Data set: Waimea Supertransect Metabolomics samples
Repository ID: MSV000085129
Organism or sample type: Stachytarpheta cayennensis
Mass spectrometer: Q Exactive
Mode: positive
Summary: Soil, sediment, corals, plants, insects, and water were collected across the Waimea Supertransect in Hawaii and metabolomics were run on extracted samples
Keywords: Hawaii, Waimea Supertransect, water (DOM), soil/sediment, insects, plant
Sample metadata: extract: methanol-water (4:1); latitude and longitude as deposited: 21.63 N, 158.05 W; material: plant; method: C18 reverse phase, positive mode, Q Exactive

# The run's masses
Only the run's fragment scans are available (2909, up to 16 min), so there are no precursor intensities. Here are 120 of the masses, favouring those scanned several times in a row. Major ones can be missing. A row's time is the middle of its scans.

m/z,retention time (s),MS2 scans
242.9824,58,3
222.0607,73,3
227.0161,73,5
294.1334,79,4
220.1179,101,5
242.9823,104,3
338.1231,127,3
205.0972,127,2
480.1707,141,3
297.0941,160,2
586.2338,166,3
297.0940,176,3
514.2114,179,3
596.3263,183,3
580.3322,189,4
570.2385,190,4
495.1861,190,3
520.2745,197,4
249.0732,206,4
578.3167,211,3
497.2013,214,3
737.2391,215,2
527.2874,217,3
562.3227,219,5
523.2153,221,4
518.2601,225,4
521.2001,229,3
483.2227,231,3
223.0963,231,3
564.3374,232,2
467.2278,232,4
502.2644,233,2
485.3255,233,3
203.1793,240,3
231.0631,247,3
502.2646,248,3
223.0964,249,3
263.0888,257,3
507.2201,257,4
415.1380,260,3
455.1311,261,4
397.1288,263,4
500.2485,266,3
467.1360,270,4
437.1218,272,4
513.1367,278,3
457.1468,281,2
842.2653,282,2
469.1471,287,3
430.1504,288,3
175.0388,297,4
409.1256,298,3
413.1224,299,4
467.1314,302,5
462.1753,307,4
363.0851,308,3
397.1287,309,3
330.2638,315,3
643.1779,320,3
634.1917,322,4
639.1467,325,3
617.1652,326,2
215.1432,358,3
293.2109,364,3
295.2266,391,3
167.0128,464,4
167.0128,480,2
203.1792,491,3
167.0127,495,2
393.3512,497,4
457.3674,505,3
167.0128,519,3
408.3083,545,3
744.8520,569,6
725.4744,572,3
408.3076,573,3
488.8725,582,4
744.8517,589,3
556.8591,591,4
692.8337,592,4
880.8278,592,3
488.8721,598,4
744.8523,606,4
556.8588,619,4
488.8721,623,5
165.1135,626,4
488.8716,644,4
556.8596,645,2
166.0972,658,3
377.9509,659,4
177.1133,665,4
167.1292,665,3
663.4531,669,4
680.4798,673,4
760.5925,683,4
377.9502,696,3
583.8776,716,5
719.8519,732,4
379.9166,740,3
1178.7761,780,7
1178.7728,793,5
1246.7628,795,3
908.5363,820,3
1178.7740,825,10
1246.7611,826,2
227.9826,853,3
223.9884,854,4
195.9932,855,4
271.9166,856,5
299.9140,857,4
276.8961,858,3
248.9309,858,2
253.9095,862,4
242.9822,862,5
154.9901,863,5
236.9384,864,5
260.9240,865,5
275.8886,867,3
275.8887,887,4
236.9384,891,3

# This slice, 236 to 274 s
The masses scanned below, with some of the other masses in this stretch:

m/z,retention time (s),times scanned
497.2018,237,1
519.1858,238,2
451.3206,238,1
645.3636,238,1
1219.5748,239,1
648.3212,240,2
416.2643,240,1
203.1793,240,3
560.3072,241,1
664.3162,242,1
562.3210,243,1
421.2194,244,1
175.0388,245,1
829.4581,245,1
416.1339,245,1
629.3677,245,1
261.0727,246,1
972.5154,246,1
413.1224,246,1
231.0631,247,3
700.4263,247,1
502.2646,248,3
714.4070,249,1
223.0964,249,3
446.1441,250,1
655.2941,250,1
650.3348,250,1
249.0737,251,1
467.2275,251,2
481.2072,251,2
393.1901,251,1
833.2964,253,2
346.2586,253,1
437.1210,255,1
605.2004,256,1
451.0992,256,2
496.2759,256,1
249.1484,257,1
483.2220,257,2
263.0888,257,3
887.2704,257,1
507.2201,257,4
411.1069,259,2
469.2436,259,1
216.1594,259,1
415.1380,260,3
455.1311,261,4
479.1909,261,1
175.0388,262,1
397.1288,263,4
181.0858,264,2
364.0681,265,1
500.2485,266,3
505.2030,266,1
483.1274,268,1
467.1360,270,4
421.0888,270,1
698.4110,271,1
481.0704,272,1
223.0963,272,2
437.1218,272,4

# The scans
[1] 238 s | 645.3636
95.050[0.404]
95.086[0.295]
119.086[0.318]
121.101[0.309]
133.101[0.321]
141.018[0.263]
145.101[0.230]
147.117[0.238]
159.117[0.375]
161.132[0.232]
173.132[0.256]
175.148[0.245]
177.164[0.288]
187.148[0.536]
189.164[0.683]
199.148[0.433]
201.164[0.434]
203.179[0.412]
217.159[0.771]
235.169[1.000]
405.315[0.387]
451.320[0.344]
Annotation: Tentatively CC1(C)CCC2(C(=O)O)CCC3(C)C(=CCC4C5(C)CC(O)C(OC6OC(C(=O)O)C(O)C(O)C6O)C(C)(C=O)C5CCC43C)C2C1 or a related isomer (C36H54O11, [M+H-H2O]+). (p = 0.68).
Fragment ions: 95.050: C6H7O+; 95.086: C7H11+; 119.086: C9H11+; 121.101: C9H13+; 133.101: C10H13+; 141.018: C6H5O4+; 145.101: C11H13+; 147.117: C11H15+; 159.117: C12H15+; 161.132: C12H17+; 173.132: C13H17+; 175.148: C13H19+; 177.164: C13H21+; 187.148: C14H19+; 189.164: C14H21+; 199.148: C15H19+; 201.164: C15H21+; 203.179: C15H23+; 217.159: C15H21O+; 235.169: C15H23O2+; 405.315: C29H41O+; 451.320: C30H43O3+

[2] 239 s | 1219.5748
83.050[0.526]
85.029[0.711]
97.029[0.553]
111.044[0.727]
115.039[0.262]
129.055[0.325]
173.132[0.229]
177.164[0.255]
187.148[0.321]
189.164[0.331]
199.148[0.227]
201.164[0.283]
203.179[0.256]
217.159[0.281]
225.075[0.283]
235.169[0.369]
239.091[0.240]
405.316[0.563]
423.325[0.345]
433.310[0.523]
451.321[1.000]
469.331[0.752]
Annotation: Tentatively CC1OC(OC2C(OC(=O)C34CCC(C)(C)CC3C3=CCC5C6(C)CC(O)C(OC7OC(CO)C(O)C(OC8OC(CO)C(O)C(O)C8O)C7O)C(C)(C(=O)O)C6CCC5(C)C3(C)CC4)OCC(O)C2O)C(O)C(O)C1OC1OCC(O)C(O)C1O or a related isomer (C58H92O28, [M+H-H2O]+). (p = 0.51). Class: Prenol lipids.
Fragment ions: 83.050: C5H7O+; 85.029: C4H5O2+; 97.029: C5H5O2+; 111.044: C6H7O2+; 115.039: C5H7O3+; 129.055: C6H9O3+; 173.132: C13H17+; 177.164: C13H21+; 187.148: C14H19+; 189.164: C14H21+; 199.148: C15H19+; 201.164: C15H21+; 203.179: C15H23+; 217.159: C15H21O+; 225.075: C11H13O5+; 235.169: C15H23O2+; 239.091: C12H15O5+; 405.316: C29H41O+; 423.325: C29H43O2+; 433.310: C30H41O2+; 451.321: C30H43O3+; 469.331: C30H45O4+

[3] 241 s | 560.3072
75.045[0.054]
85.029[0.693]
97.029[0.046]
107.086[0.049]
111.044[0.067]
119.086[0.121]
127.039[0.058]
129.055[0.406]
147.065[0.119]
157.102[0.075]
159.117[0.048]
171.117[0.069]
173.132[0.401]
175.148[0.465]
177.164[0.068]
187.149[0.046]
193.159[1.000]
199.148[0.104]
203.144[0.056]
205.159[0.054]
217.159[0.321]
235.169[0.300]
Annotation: Ranked ion formulas (unconfirmed): C27H46NO11+ 0.50. If right, neutral C27H42O11, [M+NH4]+. If C27H46NO11+: fragments: 235.169 C15H23O2+, 217.159 C15H21O+, 205.159 C14H21O+, 203.144 C14H19O+, 199.148 C15H19+, 193.159 C13H21O+, 187.149 C14H19+, 177.164 C13H21+, 175.148 C13H19+, 173.132 C13H17+, 171.117 C13H15+, 159.117 C12H15+, 157.102 C12H13+, 147.065 C6H11O4+, 129.055 C6H9O3+, 127.039 C6H7O3+, 119.086 C9H11+, 111.044 C6H7O2+, 107.086 C8H11+, 97.029 C5H5O2+, 85.029 C4H5O2+, 75.045 C3H7O2+. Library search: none.

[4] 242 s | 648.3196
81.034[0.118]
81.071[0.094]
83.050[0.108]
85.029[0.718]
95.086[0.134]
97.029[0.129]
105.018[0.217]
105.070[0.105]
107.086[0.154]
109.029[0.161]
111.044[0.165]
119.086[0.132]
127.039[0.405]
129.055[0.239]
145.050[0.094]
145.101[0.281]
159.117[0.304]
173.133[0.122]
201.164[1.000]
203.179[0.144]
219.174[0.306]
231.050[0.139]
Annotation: Small ions: 173.133 C13H17+, 159.117 C12H15+, 145.101 C11H13+, 145.050 C6H9O4+, 129.055 C6H9O3+, 127.039 C6H7O3+, 119.086 C9H11+, 111.044 C6H7O2+, 109.029 C6H5O2+, 107.086 C8H11+, 105.070 C8H9+, 105.018 C3H5O4+, 97.029 C5H5O2+, 85.029 C4H5O2+, 83.050 C5H7O+, 81.071 C6H9+, 81.034 C5H5O+. Ranked ion formulas (unconfirmed): C30H50NO14+ 0.08. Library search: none.

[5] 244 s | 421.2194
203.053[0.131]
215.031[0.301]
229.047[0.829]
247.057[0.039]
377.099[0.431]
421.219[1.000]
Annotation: Best ion formula, uncertain: C21H34NaO7+. (p = 0.74).
Fragment ions: 203.053: C6H12NaO6+; 247.057: C11H12NaO5+; 421.219: precursor

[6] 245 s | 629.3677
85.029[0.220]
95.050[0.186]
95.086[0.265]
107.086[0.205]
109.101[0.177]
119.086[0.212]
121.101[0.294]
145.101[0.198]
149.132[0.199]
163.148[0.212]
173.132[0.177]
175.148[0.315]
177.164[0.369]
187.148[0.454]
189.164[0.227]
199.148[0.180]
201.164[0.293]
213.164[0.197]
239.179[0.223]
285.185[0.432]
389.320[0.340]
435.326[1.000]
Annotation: Best ion formula, uncertain: C36H53O9+. The call may need more than this one scan. (p = 0.58).
Fragment ions: 85.029: C4H5O2+; 95.050: C6H7O+; 95.086: C7H11+; 107.086: C8H11+; 109.101: C8H13+; 119.086: C9H11+; 121.101: C9H13+; 145.101: C11H13+; 149.132: C11H17+; 163.148: C12H19+; 173.132: C13H17+; 175.148: C13H19+; 177.164: C13H21+; 187.148: C14H19+; 189.164: C14H21+; 199.148: C15H19+; 201.164: C15H21+; 213.164: C16H21+; 239.179: C18H23+; 285.185: C19H25O2+; 389.320: C29H41+; 435.326: C30H43O2+

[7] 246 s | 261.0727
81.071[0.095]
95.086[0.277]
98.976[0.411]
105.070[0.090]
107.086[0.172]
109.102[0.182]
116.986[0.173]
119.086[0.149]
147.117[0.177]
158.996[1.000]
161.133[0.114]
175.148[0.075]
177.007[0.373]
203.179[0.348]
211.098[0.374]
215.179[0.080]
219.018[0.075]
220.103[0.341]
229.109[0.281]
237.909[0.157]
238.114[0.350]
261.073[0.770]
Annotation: Best ion formula, uncertain: C12H14NaO5+. A better scan would help confirm this. Much of the strong signal is not assigned to this ion.

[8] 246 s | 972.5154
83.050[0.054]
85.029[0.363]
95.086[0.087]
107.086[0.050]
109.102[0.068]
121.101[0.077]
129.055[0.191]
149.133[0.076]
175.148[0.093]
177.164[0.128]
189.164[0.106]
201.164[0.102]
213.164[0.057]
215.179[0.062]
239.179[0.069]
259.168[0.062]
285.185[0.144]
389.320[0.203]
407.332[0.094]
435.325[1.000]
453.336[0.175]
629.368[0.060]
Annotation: Ion C48H78NO19+, likely [M+NH4]+ of C48H74O19; structure open. (p = 0.98).
Fragment ions: 83.050: C5H7O+; 85.029: C4H5O2+; 95.086: C7H11+; 107.086: C8H11+; 109.102: C8H13+; 121.101: C9H13+; 129.055: C6H9O3+; 149.133: C11H17+; 175.148: C13H19+; 177.164: C13H21+; 189.164: C14H21+; 201.164: C15H21+; 213.164: C16H21+; 215.179: C16H23+; 239.179: C18H23+; 285.185: C19H25O2+; 389.320: C29H41+; 407.332: C29H43O+; 435.325: C30H43O2+; 453.336: C30H45O3+; 629.368: C36H53O9+
Ranked candidates for C48H74O19 [M+NH4]+: CC1OC(OC2C(OC3C(OC4CCC5(C)C(CCC6(C)C5CC=C5C7CC8(C)CC(OC8=O)C7(C)CCC56C)C4(C)CO)OC(C(=O)O)C(O)C3O)OC(CO)C(O)C2O)C(O)C(O)C1O 32%; Dumortierinoside A, CC1OC(OC2C(OC3C(OC4CCC5(C)C(CCC6(C)C5CC=C5C7CC(C)(C)CC(O)C78CC(OC8=O)C56C)C4(C)C)OC(C(=O)O)C(O)C3O)OC(CO)C(O)C2O)C(O)C(O)C1O 6%; CC1OC(OC2C(OC3C(OC4CCC5(C)C(CCC6(C)C5CC=C5C7CC(C)(C(=O)O)CC(=O)C7(C)CCC56C)C4(C)C)OC(C(=O)O)C(O)C3O)OC(CO)C(O)C2O)C(O)C(O)C1O 6%; not listed 56%

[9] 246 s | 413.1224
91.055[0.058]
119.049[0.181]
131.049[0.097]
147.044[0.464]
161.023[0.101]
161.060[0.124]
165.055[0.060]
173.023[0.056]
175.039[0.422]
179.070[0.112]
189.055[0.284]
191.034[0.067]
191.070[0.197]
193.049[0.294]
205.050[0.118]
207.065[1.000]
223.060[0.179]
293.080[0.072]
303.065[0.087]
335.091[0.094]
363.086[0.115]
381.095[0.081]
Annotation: The ion is C22H21O8+. (p = 0.98).
Fragment ions: 91.055: C7H7+; 119.049: C8H7O+; 131.049: C9H7O+; 147.044: C9H7O2+; 161.023: C9H5O3+; 161.060: C10H9O2+; 165.055: C9H9O3+; 175.039: C10H7O3+; 179.070: C10H11O3+; 189.055: C11H9O3+; 191.034: C10H7O4+; 191.070: C11H11O3+; 193.049: C10H9O4+; 205.050: C11H9O4+; 207.065: C11H11O4+; 223.060: C11H11O5+; 293.080: C18H13O4+; 303.065: C19H11O4+; 335.091: C20H15O5+ loss of C2H6O3; 363.086: C21H15O6+

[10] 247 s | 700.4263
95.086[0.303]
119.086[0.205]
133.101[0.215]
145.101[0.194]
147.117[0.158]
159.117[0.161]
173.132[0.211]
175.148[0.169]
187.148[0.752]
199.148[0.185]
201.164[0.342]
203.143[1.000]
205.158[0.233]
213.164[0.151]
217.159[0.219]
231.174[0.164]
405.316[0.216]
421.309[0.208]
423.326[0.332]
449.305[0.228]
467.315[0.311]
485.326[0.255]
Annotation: Likely CC1(C)CCC2(C(=O)OC3OC(CO)C(O)C(O)C3O)CCC3(C)C(=CCC4C5(C)CC(O)C(O)C(CO)(CO)C5CCC43C)C2C1O or a close isomer (C36H58O12, [M+NH4]+). (p = 0.71).
Fragment ions: 95.086: C7H11+; 119.086: C9H11+; 133.101: C10H13+; 145.101: C11H13+; 147.117: C11H15+; 159.117: C12H15+; 173.132: C13H17+; 175.148: C13H19+; 187.148: C14H19+; 199.148: C15H19+; 201.164: C15H21+; 203.143: C14H19O+; 205.158: C14H21O+; 213.164: C16H21+; 217.159: C15H21O+; 231.174: C16H23O+

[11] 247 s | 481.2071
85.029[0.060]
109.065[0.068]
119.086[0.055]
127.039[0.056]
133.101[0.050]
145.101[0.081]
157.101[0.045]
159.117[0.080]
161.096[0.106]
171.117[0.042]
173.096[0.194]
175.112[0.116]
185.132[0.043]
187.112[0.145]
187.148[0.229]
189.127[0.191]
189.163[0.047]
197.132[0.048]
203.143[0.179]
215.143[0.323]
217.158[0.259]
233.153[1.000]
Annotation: The ion is C24H33O10+. (p = 0.99). Class: Prenol lipids.
Fragment ions: 85.029: C4H5O2+; 109.065: C7H9O+; 119.086: C9H11+; 127.039: C6H7O3+; 133.101: C10H13+; 145.101: C11H13+; 157.101: C12H13+; 159.117: C12H15+; 161.096: C11H13O+; 171.117: C13H15+; 173.096: C12H13O+; 175.112: C12H15O+; 185.132: C14H17+; 187.112: C13H15O+; 187.148: C14H19+; 189.127: C13H17O+; 189.163: C14H21+; 197.132: C15H17+; 203.143: C14H19O+; 215.143: C15H19O+; 217.158: C15H21O+; 233.153: C15H21O2+

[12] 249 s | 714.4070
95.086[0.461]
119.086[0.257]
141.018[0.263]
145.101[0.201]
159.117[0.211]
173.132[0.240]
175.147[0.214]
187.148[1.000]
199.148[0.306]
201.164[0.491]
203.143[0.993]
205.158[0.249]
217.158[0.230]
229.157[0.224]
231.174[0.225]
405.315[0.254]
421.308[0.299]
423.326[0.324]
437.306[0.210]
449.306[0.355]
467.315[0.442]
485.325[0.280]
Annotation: Ion C36H60NO13+, likely [M+NH4]+ of C36H56O13; structure open. (p = 1.00).
Fragment ions: 95.086: C7H11+; 119.086: C9H11+; 141.018: C6H5O4+; 145.101: C11H13+; 159.117: C12H15+; 173.132: C13H17+; 175.147: C13H19+; 187.148: C14H19+; 199.148: C15H19+; 201.164: C15H21+; 203.143: C14H19O+; 205.158: C14H21O+; 217.158: C15H21O+; 423.326: C29H43O2+

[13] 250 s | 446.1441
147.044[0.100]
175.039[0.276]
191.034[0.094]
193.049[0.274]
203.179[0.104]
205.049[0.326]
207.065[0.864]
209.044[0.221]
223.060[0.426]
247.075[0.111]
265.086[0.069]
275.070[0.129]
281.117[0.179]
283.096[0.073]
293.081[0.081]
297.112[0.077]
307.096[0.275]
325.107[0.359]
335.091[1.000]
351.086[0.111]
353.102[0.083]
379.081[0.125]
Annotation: The ion is C22H24NO9+. (p = 0.92).
Fragment ions: 147.044: C9H7O2+; 175.039: C10H7O3+; 191.034: C10H7O4+; 193.049: C10H9O4+; 205.049: C11H9O4+; 207.065: C11H11O4+; 209.044: C10H9O5+; 223.060: C11H11O5+; 247.075: C17H11O2+; 265.086: C17H13O3+; 281.117: C18H17O3+; 283.096: C17H15O4+; 293.081: C18H13O4+; 297.112: C18H17O4+; 307.096: C19H15O4+; 325.107: C19H17O5+; 335.091: C20H15O5+; 351.086: C20H15O6+; 353.102: C20H17O6+ loss of C2H7NO3; 379.081: C21H15O7+

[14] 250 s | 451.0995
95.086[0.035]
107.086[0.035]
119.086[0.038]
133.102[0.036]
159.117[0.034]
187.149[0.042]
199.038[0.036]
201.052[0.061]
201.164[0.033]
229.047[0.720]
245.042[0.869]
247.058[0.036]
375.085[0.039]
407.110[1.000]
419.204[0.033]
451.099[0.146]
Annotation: Ion C22H20NaO9+, likely [M+Na]+ of C22H20O9; structure open. (p = 0.89).
Fragment ions: 201.052: C10H10NaO3+; 229.047: C11H10NaO4+; 245.042: C11H10NaO5+; 407.110: C21H20NaO7+ loss of CO2; 451.099: precursor

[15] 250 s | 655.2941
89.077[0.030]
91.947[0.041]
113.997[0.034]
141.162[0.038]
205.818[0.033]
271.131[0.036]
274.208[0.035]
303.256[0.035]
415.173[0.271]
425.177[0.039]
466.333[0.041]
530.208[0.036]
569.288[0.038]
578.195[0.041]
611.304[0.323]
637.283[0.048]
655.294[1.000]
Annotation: Ion C30H48NaO14+, likely [M+Na]+ of C30H48O14; structure open. A better scan would help confirm this. (p = 0.81).
Fragment ions: 271.131: C15H20NaO3+; 415.173: C21H28NaO7+; 425.177: C19H30NaO9+; 611.304: C29H48NaO12+ loss of CO2; 637.283: C30H46NaO13+ loss of H2O; 655.294: precursor

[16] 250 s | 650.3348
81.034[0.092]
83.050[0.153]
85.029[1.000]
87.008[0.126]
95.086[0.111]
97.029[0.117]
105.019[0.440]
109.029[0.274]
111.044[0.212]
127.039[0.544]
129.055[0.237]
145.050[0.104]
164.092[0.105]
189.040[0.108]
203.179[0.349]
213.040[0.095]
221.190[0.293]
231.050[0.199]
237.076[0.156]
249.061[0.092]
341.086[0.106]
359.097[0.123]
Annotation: Best ion formula, uncertain: C30H52NO14+. A better scan would help confirm this. (p = 0.60).
Fragment ions: 81.034: C5H5O+; 83.050: C5H7O+; 85.029: C4H5O2+; 87.008: C3H3O3+; 95.086: C7H11+; 97.029: C5H5O2+; 105.019: C3H5O4+; 109.029: C6H5O2+; 111.044: C6H7O2+; 127.039: C6H7O3+; 129.055: C6H9O3+; 145.050: C6H9O4+; 164.092: C6H14NO4+; 189.040: C7H9O6+; 203.179: C15H23+; 213.040: C9H9O6+; 221.190: C15H25O+; 231.050: C9H11O7+; 237.076: C12H13O5+; 249.061: C9H13O8+; 341.086: C15H17O9+; 359.097: C15H19O10+

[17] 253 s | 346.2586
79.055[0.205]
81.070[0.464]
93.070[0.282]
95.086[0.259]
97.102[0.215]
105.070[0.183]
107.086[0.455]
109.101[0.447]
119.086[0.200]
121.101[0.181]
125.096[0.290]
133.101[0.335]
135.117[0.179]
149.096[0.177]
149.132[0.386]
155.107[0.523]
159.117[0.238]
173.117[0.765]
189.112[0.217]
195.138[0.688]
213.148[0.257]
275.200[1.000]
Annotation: Ion C18H36NO5+, likely [M+NH4]+ of C18H32O5; structure open. (p = 0.99). Class: Fatty Acyls.
Fragment ions: 79.055: C6H7+; 81.070: C6H9+; 93.070: C7H9+; 95.086: C7H11+; 97.102: C7H13+; 105.070: C8H9+; 107.086: C8H11+; 109.101: C8H13+; 119.086: C9H11+; 121.101: C9H13+; 125.096: C8H13O+; 133.101: C10H13+; 135.117: C10H15+; 149.096: C10H13O+; 149.132: C11H17+; 155.107: C9H15O2+; 159.117: C12H15+; 173.117: C9H17O3+; 189.112: C9H17O4+; 213.148: C12H21O3+; 275.200: C18H27O2+

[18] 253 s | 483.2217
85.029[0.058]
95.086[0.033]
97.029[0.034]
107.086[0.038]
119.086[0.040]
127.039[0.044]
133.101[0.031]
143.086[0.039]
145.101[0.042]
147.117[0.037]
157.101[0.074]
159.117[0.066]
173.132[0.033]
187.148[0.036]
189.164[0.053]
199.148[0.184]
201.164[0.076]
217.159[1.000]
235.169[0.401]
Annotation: The ion is C24H35O10+. (p = 0.99). Class: Prenol lipids.
Fragment ions: 85.029: C4H5O2+; 119.086: C9H11+; 127.039: C6H7O3+; 145.101: C11H13+; 157.101: C12H13+; 159.117: C12H15+; 189.164: C14H21+; 199.148: C15H19+; 201.164: C15H21+; 217.159: C15H21O+; 235.169: C15H23O2+

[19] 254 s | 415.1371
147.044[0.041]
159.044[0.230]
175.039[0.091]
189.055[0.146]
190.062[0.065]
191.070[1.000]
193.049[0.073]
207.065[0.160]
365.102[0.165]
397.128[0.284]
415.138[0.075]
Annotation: The ion is C22H23O8+. Another ion of the same compound would help confirm this. (p = 0.93).
Fragment ions: 147.044: C9H7O2+; 159.044: C10H7O2+; 175.039: C10H7O3+; 189.055: C11H9O3+; 191.070: C11H11O3+; 193.049: C10H9O4+; 207.065: C11H11O4+; 365.102: C21H17O6+; 397.128: C22H21O7+ loss of H2O; 415.138: precursor

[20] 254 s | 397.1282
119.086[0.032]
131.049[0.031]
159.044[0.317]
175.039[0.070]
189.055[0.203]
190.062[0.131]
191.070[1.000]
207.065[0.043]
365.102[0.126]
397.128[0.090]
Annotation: The ion is C22H21O7+. (p = 0.99).
Fragment ions: 159.044: C10H7O2+; 175.039: C10H7O3+; 189.055: C11H9O3+; 190.062: C11H10O3+•; 191.070: C11H11O3+; 207.065: C11H11O4+; 365.102: C21H17O6+ loss of CH4O; 397.128: precursor

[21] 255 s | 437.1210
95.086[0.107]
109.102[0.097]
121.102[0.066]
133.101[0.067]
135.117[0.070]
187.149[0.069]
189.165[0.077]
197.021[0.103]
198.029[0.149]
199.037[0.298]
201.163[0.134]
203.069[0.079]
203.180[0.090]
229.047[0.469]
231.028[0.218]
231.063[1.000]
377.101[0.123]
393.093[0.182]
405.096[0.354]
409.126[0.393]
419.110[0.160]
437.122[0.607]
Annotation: Ion C22H22NaO8+, likely [M+Na]+ of C22H22O8; structure open. (p = 0.91).
Fragment ions: 95.086: C7H11+; 109.102: C8H13+; 121.102: C9H13+; 133.101: C10H13+; 135.117: C10H15+; 187.149: C14H19+; 197.021: C10H6NaO3+; 198.029: C10H7NaO3+•; 199.037: C10H8NaO3+; 203.069: C10H12NaO3+; 229.047: C11H10NaO4+; 231.063: C11H12NaO4+; 405.096: C21H18NaO7+ loss of CH4O; 409.126: C21H22NaO7+ loss of CO; 419.110: C22H20NaO7+ loss of H2O; 437.122: precursor

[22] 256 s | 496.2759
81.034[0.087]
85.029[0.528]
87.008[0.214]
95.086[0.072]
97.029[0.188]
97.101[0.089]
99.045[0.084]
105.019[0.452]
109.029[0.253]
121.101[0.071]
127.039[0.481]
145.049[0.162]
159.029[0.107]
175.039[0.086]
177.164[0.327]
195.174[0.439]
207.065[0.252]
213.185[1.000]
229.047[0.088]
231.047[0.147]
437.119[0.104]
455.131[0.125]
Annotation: Ion C22H42NO11+, likely [M+NH4]+ of C22H38O11; structure open. (p = 0.98).
Fragment ions: 81.034: C5H5O+; 85.029: C4H5O2+; 87.008: C3H3O3+; 95.086: C7H11+; 97.029: C5H5O2+; 97.101: C7H13+; 99.045: C5H7O2+; 105.019: C3H5O4+; 109.029: C6H5O2+; 121.101: C9H13+; 127.039: C6H7O3+; 145.049: C6H9O4+; 159.029: C6H7O5+; 175.039: C10H7O3+; 177.164: C13H21+; 195.174: C13H23O+; 207.065: C11H11O4+; 213.185: C13H25O2+

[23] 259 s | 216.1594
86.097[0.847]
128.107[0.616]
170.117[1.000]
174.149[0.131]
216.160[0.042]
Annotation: C11H21NO3, seen as [M+H]+; assigned to Ethyl 3-(N-butylacetamido)propionate, CCCCN(CCC(=O)OCC)C(C)=O. (p = 0.96). Class: Carboxylic acids and derivatives.
Fragment ions: 86.097: C5H12N+; 128.107: C7H14NO+ (piece *CN(CCCC)C(C)=O); 170.117: C9H16NO2+ loss of C2H6O; 174.149: C9H20NO2+ loss of C2H2O; 216.160: precursor
Ranked candidates for C11H21NO3 [M+H]+: Ethyl 3-(N-butylacetamido)propionate, CCCCN(CCC(=O)OCC)C(C)=O 96%; not listed 4%

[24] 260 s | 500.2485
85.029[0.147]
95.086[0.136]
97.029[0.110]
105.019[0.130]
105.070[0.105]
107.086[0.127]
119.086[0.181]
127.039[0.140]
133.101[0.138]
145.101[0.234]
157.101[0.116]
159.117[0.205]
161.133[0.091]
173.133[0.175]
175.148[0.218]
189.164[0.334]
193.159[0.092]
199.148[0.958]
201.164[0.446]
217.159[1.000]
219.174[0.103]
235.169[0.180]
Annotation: Ion C24H38NO10+, likely [M+NH4]+ of C24H34O10; structure open. (p = 0.97).
Fragment ions: 85.029: C4H5O2+; 95.086: C7H11+; 97.029: C5H5O2+; 105.019: C3H5O4+; 105.070: C8H9+; 107.086: C8H11+; 119.086: C9H11+; 127.039: C6H7O3+; 133.101: C10H13+; 145.101: C11H13+; 157.101: C12H13+; 159.117: C12H15+; 161.133: C12H17+; 173.133: C13H17+; 175.148: C13H19+; 189.164: C14H21+; 193.159: C13H21O+; 199.148: C15H19+; 201.164: C15H21+; 217.159: C15H21O+; 219.174: C15H23O+; 235.169: C15H23O2+

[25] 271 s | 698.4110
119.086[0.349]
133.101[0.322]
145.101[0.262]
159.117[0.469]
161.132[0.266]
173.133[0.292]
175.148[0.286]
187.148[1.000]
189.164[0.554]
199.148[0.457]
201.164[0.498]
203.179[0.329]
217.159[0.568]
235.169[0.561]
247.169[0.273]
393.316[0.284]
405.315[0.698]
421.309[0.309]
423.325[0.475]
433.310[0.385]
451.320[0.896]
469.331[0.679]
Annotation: Ion C36H60NO12+, likely [M+NH4]+ of C36H56O12; structure open. (p = 0.99).
Fragment ions: 119.086: C9H11+; 133.101: C10H13+; 145.101: C11H13+; 159.117: C12H15+; 161.132: C12H17+; 173.133: C13H17+; 175.148: C13H19+; 187.148: C14H19+; 189.164: C14H21+; 199.148: C15H19+; 201.164: C15H21+; 203.179: C15H23+; 217.159: C15H21O+; 235.169: C15H23O2+; 247.169: C16H23O2+; 393.316: C28H41O+; 423.325: C29H43O2+; 469.331: C30H45O4+

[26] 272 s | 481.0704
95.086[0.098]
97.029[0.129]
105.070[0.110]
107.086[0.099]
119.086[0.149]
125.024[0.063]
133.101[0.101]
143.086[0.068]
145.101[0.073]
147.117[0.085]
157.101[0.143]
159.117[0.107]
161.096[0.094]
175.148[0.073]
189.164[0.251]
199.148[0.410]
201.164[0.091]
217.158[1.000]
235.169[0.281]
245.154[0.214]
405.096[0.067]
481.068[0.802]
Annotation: Small ions: 159.117 C12H15+, 157.101 C12H13+, 147.117 C11H15+, 145.101 C11H13+, 143.086 C11H11+, 133.101 C10H13+, 125.024 C6H5O3+, 119.086 C9H11+, 107.086 C8H11+, 105.070 C8H9+, 97.029 C5H5O2+, 95.086 C7H11+. No formula scored well. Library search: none.

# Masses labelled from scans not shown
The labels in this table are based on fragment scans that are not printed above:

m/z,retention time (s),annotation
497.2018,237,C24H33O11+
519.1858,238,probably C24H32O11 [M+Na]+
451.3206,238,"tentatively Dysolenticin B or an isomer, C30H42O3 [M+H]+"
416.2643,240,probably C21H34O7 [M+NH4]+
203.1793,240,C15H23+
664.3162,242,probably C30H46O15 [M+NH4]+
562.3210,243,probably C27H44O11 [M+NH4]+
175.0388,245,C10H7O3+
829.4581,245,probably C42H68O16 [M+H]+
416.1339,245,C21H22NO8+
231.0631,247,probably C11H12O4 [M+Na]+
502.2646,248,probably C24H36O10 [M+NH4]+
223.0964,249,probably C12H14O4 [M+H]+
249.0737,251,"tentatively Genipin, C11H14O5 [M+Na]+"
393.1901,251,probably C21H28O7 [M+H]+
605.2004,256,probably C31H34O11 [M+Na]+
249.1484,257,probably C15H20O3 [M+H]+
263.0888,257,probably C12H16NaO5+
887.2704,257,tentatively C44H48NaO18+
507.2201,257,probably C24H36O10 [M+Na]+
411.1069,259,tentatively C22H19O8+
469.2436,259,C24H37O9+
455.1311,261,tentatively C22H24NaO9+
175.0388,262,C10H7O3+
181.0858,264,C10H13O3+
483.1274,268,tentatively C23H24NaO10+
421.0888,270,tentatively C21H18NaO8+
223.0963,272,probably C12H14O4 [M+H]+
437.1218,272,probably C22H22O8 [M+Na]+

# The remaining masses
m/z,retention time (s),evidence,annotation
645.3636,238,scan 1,"tentatively CC1(C)CCC2(C(=O)O)CCC3(C)C(=CCC4C5(C)CC(O)C(OC6OC(C(=O)O)C(O)C(O)C6O)C(C)(C=O)C5CCC43C)C2C1 or an isomer, C36H54O11 [M+H-H2O]+"
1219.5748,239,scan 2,"tentatively CC1OC(OC2C(OC(=O)C34CCC(C)(C)CC3C3=CCC5C6(C)CC(O)C(OC7OC(CO)C(O)C(OC8OC(CO)C(O)C(O)C8O)C7O)C(C)(C(=O)O)C6CCC5(C)C3(C)CC4)OCC(O)C2O)C(O)C(O)C1OC1OCC(O)C(O)C1O or an isomer, C58H92O28 [M+H-H2O]+"
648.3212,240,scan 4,unknown
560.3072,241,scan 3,unknown
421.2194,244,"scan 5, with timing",probably [M+Na]+ of the molecule that gives 416.2643 (C21H34O7)
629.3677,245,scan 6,tentatively C36H53O9+
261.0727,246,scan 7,tentatively C12H14NaO5+ (the spectrum may be mixed)
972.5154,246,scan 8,probably C48H74O19 [M+NH4]+
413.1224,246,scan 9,C22H21O8+
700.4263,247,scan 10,"likely CC1(C)CCC2(C(=O)OC3OC(CO)C(O)C(O)C3O)CCC3(C)C(=CCC4C5(C)CC(O)C(O)C(CO)(CO)C5CCC43C)C2C1O or an isomer, C36H58O12 [M+NH4]+"
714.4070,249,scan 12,probably C36H56O13 [M+NH4]+
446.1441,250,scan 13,C22H24NO9+
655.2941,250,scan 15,probably C30H48O14 [M+Na]+
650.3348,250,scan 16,tentatively C30H52NO14+
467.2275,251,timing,probably [M+H-H2O]+ of the molecule that gives 502.2646 (C24H36O10)
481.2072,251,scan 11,C24H33O10+
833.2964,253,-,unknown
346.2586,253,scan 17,probably C18H32O5 [M+NH4]+
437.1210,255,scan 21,probably C22H22O8 [M+Na]+
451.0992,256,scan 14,probably C22H20O9 [M+Na]+
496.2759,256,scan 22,probably C22H38O11 [M+NH4]+
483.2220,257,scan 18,C24H35O10+
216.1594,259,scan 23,"Ethyl 3-(N-butylacetamido)propionate, C11H21NO3 [M+H]+"
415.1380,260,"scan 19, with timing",probably [M+H]+ of the molecule that gives 437.1210 (C22H22O8)
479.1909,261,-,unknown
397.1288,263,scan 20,C22H21O7+
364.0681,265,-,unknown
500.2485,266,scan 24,probably C24H34O10 [M+NH4]+
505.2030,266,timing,probably [M+Na]+ of the molecule that gives 500.2485 (C24H34O10)
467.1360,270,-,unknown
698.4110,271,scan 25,probably C36H56O12 [M+NH4]+
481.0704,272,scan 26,unknown

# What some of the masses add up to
- At 240 s, 2 masses probably come from one molecule, C21H34O7: 416.2643 [M+NH4]+ and 421.2194 [M+Na]+.
- At 248 s, 2 masses probably come from one molecule, C24H36O10: 502.2646 [M+NH4]+ and 467.2275 [M+H-H2O]+.
- At 255 s, 2 masses probably come from one molecule, C22H22O8: 437.1210 [M+Na]+ and 415.1380 [M+H]+.
- At 266 s, 2 masses probably come from one molecule, C24H34O10: 500.2485 [M+NH4]+ and 505.2030 [M+Na]+.